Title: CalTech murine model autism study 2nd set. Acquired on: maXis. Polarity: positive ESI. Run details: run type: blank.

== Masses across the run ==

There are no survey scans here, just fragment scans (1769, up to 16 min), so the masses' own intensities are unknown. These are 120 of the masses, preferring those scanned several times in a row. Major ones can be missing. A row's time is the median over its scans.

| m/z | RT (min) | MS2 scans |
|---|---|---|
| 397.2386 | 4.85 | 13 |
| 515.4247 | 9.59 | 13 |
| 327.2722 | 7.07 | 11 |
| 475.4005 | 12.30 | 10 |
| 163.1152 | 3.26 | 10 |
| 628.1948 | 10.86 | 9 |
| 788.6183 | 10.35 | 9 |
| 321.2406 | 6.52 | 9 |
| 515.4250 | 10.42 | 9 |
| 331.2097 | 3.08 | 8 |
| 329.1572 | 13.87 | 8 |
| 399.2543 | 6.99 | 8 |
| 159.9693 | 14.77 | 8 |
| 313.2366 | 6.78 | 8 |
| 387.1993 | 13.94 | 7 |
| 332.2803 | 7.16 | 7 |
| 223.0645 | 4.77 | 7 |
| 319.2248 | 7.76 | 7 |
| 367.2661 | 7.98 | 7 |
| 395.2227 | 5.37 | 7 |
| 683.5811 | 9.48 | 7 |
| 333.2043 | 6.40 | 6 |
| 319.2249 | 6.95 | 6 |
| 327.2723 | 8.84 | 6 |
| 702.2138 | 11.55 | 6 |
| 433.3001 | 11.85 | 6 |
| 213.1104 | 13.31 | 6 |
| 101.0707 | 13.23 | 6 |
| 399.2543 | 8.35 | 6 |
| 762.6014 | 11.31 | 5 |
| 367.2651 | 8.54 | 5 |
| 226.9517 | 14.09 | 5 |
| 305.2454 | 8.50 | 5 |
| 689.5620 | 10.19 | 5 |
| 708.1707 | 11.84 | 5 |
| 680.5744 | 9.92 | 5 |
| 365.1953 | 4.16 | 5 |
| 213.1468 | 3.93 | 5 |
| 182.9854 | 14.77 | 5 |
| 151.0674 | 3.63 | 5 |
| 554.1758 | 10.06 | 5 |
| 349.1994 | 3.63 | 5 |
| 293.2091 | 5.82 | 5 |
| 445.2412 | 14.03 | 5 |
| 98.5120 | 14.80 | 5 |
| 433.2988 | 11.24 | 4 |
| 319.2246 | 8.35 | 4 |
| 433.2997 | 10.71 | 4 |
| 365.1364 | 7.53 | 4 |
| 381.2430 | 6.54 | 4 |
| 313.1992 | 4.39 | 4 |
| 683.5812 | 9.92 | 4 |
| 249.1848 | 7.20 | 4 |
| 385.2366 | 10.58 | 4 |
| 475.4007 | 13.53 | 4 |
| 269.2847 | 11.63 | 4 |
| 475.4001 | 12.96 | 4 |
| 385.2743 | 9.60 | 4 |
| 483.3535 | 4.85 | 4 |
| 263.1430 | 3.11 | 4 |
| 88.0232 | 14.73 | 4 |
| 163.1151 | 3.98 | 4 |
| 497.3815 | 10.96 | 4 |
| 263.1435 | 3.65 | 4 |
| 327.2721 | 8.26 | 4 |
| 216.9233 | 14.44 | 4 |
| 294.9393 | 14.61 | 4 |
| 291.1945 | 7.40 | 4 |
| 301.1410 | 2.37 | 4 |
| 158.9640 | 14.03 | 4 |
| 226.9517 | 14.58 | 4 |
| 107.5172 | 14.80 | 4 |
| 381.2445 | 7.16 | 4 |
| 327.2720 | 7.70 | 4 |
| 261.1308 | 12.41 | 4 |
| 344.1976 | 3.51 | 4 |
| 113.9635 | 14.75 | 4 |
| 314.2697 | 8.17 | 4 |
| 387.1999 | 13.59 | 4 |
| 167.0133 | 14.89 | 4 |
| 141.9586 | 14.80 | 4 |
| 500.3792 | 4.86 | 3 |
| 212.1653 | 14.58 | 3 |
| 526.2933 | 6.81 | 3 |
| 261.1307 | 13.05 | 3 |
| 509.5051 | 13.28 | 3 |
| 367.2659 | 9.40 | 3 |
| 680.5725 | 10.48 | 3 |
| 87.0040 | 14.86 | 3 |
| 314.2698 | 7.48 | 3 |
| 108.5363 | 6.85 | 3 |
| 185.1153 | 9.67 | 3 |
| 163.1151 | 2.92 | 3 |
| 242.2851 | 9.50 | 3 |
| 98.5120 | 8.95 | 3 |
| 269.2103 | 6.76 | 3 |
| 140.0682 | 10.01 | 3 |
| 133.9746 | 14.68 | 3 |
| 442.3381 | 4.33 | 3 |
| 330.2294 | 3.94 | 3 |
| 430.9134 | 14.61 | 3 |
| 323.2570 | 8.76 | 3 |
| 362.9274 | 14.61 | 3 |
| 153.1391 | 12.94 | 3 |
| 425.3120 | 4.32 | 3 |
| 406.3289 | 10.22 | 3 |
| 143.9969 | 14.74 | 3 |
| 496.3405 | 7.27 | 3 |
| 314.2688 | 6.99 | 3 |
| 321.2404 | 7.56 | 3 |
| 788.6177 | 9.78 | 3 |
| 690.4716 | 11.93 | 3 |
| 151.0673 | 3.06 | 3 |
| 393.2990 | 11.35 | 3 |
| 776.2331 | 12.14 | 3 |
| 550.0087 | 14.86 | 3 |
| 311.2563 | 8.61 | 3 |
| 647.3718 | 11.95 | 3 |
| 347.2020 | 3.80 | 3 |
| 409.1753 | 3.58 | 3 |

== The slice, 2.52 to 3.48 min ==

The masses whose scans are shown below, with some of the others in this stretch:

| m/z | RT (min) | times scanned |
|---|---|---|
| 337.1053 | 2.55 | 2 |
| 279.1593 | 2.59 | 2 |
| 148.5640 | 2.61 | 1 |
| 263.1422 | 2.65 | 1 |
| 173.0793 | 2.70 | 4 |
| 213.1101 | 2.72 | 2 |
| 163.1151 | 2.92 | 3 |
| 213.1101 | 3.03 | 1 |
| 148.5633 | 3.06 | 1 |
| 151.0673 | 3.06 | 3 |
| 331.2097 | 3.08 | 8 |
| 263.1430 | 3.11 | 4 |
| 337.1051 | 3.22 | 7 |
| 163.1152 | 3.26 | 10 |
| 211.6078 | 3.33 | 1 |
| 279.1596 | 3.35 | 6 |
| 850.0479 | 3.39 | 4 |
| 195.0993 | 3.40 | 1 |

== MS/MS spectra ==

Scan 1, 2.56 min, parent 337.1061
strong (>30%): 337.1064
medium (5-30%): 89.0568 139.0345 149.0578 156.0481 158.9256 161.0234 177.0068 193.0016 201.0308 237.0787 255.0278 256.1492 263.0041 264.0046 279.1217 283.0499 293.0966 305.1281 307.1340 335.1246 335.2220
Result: Tentative composition C18H18NaO5+. Another ion of the same compound would help confirm this.

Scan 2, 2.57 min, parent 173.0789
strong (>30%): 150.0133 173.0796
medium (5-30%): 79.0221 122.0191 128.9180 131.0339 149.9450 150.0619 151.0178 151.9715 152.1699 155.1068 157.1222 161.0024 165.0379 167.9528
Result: Tentative composition C6H14NaO4+. The call may need more than this one scan. Some main peaks are unassigned, so the spectrum may be mixed.

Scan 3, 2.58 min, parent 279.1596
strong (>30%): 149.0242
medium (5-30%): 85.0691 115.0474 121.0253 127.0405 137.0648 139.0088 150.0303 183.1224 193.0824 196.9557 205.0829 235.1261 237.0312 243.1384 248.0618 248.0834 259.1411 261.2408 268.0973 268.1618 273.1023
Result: Ion C16H23O4+, likely [M+H]+ of C16H22O4; structure open.

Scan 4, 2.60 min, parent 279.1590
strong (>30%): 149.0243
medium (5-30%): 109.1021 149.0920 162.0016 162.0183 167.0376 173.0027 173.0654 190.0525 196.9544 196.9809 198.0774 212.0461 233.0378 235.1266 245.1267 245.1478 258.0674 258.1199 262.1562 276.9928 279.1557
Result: Ion C16H23O4+, likely [M+H]+ of C16H22O4; structure open. (p = 0.90). Class: Benzene and substituted derivatives.
Candidates for C16H22O4 [M+H]+, with the chance of each:
  Octyl hydrogen phthalate, CCCCCCCCOC(=O)c1ccccc1C(=O)O: 0.06
  Diisobutyl phthalate, CC(C)COC(=O)c1ccccc1C(=O)OCC(C)C: 0.04
  2-Methyl butyl propyl phthalate, CCCOC(=O)c1ccccc1C(=O)OCC(C)CC: 0.03
  something else: 0.87
Assigned peaks:
  262.1562 C16H22O3+•
  149.0243 C8H5O3+
  109.1021 C8H13+

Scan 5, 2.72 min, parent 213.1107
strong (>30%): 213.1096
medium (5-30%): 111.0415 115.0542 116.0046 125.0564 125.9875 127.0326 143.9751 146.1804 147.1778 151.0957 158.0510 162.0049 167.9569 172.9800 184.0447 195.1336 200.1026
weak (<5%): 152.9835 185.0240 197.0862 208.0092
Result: Unassigned.

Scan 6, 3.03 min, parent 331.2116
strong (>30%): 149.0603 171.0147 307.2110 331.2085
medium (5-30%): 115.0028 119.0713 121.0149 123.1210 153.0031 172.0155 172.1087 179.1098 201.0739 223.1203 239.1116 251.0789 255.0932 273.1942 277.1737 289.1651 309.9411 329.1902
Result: Mass differences fit C3H6 to 289.1651. Low-mass fragments fit 115.0028 C4H3O4+.

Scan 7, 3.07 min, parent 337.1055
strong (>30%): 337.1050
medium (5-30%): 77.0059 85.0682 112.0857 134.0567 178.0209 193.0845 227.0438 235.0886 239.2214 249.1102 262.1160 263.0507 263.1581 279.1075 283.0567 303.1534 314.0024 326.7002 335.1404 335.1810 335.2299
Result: Tentative composition C18H18NaO5+. Another ion of the same compound would help confirm this.

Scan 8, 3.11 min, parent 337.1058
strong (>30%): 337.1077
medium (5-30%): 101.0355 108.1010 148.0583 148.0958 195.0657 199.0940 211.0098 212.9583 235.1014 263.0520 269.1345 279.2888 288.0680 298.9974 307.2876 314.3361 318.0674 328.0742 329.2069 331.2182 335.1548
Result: Tentative composition C18H18NaO5+. Another ion of the same compound would help confirm this.

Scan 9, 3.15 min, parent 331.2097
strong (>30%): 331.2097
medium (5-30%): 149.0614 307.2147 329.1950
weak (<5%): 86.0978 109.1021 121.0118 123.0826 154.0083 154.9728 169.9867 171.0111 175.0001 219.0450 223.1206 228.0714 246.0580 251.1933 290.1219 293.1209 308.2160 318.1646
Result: Low-mass fragments fit 109.1021 C8H13+, 86.0978 C5H12N+.

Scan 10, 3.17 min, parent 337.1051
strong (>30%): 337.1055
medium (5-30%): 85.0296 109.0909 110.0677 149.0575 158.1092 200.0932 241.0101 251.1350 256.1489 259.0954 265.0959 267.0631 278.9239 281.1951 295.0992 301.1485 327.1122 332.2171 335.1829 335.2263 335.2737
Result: Composition C18H18NaO5+; not identified further. Another ion of the same compound would help confirm this.

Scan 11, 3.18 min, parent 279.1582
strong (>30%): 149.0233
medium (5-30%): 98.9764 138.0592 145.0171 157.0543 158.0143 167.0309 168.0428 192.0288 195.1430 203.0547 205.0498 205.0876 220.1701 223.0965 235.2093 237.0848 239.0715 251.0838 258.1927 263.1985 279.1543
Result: Ion C16H23O4+, likely [M+H]+ of C16H22O4; structure open.

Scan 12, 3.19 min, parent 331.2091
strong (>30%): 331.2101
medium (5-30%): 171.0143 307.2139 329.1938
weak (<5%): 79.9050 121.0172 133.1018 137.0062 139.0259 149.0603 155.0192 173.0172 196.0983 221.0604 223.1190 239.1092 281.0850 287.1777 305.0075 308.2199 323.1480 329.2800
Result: Low-mass fragments fit 133.1018 C10H13+.

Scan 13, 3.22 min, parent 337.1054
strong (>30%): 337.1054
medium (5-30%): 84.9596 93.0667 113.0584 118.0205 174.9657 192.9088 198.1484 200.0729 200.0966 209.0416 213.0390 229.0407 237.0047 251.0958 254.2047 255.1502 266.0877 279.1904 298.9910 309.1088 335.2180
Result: Composition C18H18NaO5+; not identified further. Another ion of the same compound would help confirm this.

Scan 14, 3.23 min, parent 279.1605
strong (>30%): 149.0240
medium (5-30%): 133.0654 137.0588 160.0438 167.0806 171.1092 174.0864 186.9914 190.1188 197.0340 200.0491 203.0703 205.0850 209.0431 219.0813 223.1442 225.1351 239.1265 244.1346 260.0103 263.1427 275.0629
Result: [M+H]+ of C16H22O4; a weak lead is Dibutyl phthalate, CCCCOC(=O)c1ccccc1C(=O)OCCCC or something close to it. (p = 0.52).
Candidates for C16H22O4 [M+H]+, with the chance of each:
  Dibutyl phthalate, CCCCOC(=O)c1ccccc1C(=O)OCCCC: 0.24
  Butyl isobutyl phthalate, CCCCOC(=O)c1ccccc1C(=O)OCC(C)C: 0.05
  something else: 0.71
Assigned peaks:
  239.1265 C13H19O4+ (C3H4 lost)
  205.0850 C12H13O3+ (C4H10O lost)
  149.0240 C8H5O3+
  137.0588 C8H9O2+
  133.0654 C9H9O+

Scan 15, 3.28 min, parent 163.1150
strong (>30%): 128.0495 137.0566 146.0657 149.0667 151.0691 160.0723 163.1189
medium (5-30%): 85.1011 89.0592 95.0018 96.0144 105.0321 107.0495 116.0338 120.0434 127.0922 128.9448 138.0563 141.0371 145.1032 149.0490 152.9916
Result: Low-mass fragments fit 85.1011 C6H13+.

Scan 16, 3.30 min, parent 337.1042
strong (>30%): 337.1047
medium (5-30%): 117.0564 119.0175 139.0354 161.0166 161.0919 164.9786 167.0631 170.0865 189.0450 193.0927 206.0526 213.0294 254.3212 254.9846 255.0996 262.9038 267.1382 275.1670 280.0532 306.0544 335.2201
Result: Tentative composition C18H18NaO5+. Another ion of the same compound would help confirm this.

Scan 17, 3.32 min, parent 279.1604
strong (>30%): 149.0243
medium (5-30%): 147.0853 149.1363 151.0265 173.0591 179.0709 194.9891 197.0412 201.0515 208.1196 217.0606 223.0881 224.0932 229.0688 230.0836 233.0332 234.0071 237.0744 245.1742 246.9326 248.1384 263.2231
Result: Ion C16H23O4+, likely [M+H]+ of C16H22O4; structure open. (p = 0.85). Class: Benzene and substituted derivatives.
Candidates for C16H22O4 [M+H]+, with the chance of each:
  Dibutyl phthalate, CCCCOC(=O)c1ccccc1C(=O)OCCCC: 0.19
  Butyl isobutyl phthalate, CCCCOC(=O)c1ccccc1C(=O)OCC(C)C: 0.06
  something else: 0.75
Assigned peaks:
  179.0709 C10H11O3+
  149.0243 C8H5O3+

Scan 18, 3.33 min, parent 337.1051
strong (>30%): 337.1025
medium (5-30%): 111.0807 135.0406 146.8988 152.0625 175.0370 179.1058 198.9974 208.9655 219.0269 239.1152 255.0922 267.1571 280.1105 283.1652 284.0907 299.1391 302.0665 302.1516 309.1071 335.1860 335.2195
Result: Tentative composition C18H18NaO5+. Another ion of the same compound would help confirm this.

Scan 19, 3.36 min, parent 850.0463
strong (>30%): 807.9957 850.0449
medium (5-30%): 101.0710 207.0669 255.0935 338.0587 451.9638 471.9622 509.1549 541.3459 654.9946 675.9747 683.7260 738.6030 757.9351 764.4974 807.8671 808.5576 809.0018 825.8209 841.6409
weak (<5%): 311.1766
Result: Mass differences fit C3H6 to 807.9957. Low-mass fragments fit 101.0710 C4H9N2O+.

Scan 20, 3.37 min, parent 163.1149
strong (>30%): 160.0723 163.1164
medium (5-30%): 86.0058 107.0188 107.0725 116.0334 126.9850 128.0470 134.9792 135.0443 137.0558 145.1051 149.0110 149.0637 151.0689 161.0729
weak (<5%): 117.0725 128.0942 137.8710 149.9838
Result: Mass differences fit H2O to 145.1051.

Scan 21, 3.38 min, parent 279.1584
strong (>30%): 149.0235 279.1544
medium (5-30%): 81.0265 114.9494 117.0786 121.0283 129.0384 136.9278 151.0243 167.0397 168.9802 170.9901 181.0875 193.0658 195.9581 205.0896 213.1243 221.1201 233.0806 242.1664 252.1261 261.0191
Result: Ion C16H23O4+, likely [M+H]+ of C16H22O4; structure open. (p = 0.91).
Candidates for C16H22O4 [M+H]+, with the chance of each:
  Diisobutyl phthalate, CC(C)COC(=O)c1ccccc1C(=O)OCC(C)C: 0.06
  Dibutyl phthalate, CCCCOC(=O)c1ccccc1C(=O)OCCCC: 0.04
  something else: 0.90
Assigned peaks:
  181.0875 C10H13O3+ (C6H10O lost)
  149.0235 C8H5O3+
  121.0283 C7H5O2+

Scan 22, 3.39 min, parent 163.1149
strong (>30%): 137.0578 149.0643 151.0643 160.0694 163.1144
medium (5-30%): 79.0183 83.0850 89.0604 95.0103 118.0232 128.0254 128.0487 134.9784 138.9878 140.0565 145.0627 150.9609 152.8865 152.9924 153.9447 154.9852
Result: Unassigned.

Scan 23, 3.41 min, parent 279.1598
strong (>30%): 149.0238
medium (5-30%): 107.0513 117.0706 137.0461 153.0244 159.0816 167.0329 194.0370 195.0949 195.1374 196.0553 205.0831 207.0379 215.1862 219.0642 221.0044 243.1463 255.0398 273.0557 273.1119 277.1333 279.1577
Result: Ion C16H23O4+, likely [M+H]+ of C16H22O4; structure open. (p = 0.96).
Candidates for C16H22O4 [M+H]+, with the chance of each:
  Dibutyl phthalate, CCCCOC(=O)c1ccccc1C(=O)OCCCC: 0.09
  2-O-butan-2-yl 1-O-butyl benzene-1,2-dicarboxylate, CCCCOC(=O)c1ccccc1C(=O)OC(C)CC: 0.03
  something else: 0.88
Assigned peaks:
  279.1577 C16H23O4+ precursor
  195.1374 C12H19O2+ (C4H4O2 lost)
  167.0329 C8H7O4+
  159.0816 C11H11O+
  149.0238 C8H5O3+
  117.0706 C9H9+

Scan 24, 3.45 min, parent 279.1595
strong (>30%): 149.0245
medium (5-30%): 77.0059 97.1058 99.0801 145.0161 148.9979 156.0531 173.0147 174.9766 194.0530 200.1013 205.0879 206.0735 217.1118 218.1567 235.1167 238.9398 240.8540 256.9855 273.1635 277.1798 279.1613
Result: [M+H]+ of C16H22O4; a weak lead is Dibutyl phthalate, CCCCOC(=O)c1ccccc1C(=O)OCCCC or something close to it. (p = 0.52).
Candidates for C16H22O4 [M+H]+, with the chance of each:
  Dibutyl phthalate, CCCCOC(=O)c1ccccc1C(=O)OCCCC: 0.24
  Butyl isobutyl phthalate, CCCCOC(=O)c1ccccc1C(=O)OCC(C)C: 0.13
  something else: 0.63
Assigned peaks:
  279.1613 C16H23O4+ precursor
  205.0879 C12H13O3+ (C4H10O lost)
  149.0245 C8H5O3+
  99.0801 C6H11O+

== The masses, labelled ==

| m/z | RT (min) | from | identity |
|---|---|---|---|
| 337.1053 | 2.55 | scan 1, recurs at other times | tentatively C18H18NaO5+ (perhaps background, or a peak's tail) |
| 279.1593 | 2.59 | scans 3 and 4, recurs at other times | probably C16H22O4 [M+H]+ (perhaps background, or a peak's tail) |
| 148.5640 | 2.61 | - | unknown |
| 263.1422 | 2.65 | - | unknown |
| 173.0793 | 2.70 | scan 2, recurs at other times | tentatively C6H14NaO4+ (the spectrum may be mixed) (perhaps background, or a peak's tail) |
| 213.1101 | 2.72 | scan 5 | unknown |
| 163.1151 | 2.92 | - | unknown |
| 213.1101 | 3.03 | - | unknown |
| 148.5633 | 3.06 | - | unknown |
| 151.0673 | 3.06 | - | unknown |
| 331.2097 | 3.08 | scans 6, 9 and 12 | unknown |
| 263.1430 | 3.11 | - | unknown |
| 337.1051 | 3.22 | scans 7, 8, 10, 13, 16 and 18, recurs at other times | tentatively C18H18NaO5+ (perhaps background, or a peak's tail) |
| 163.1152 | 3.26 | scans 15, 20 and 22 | unknown |
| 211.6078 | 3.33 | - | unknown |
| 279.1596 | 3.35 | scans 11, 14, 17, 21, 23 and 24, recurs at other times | tentatively Dibutyl phthalate or an isomer, C16H22O4 [M+H]+, usually a lab contaminant (perhaps background, or a peak's tail) |
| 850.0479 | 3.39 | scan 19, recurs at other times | unknown (perhaps background, or a peak's tail) |
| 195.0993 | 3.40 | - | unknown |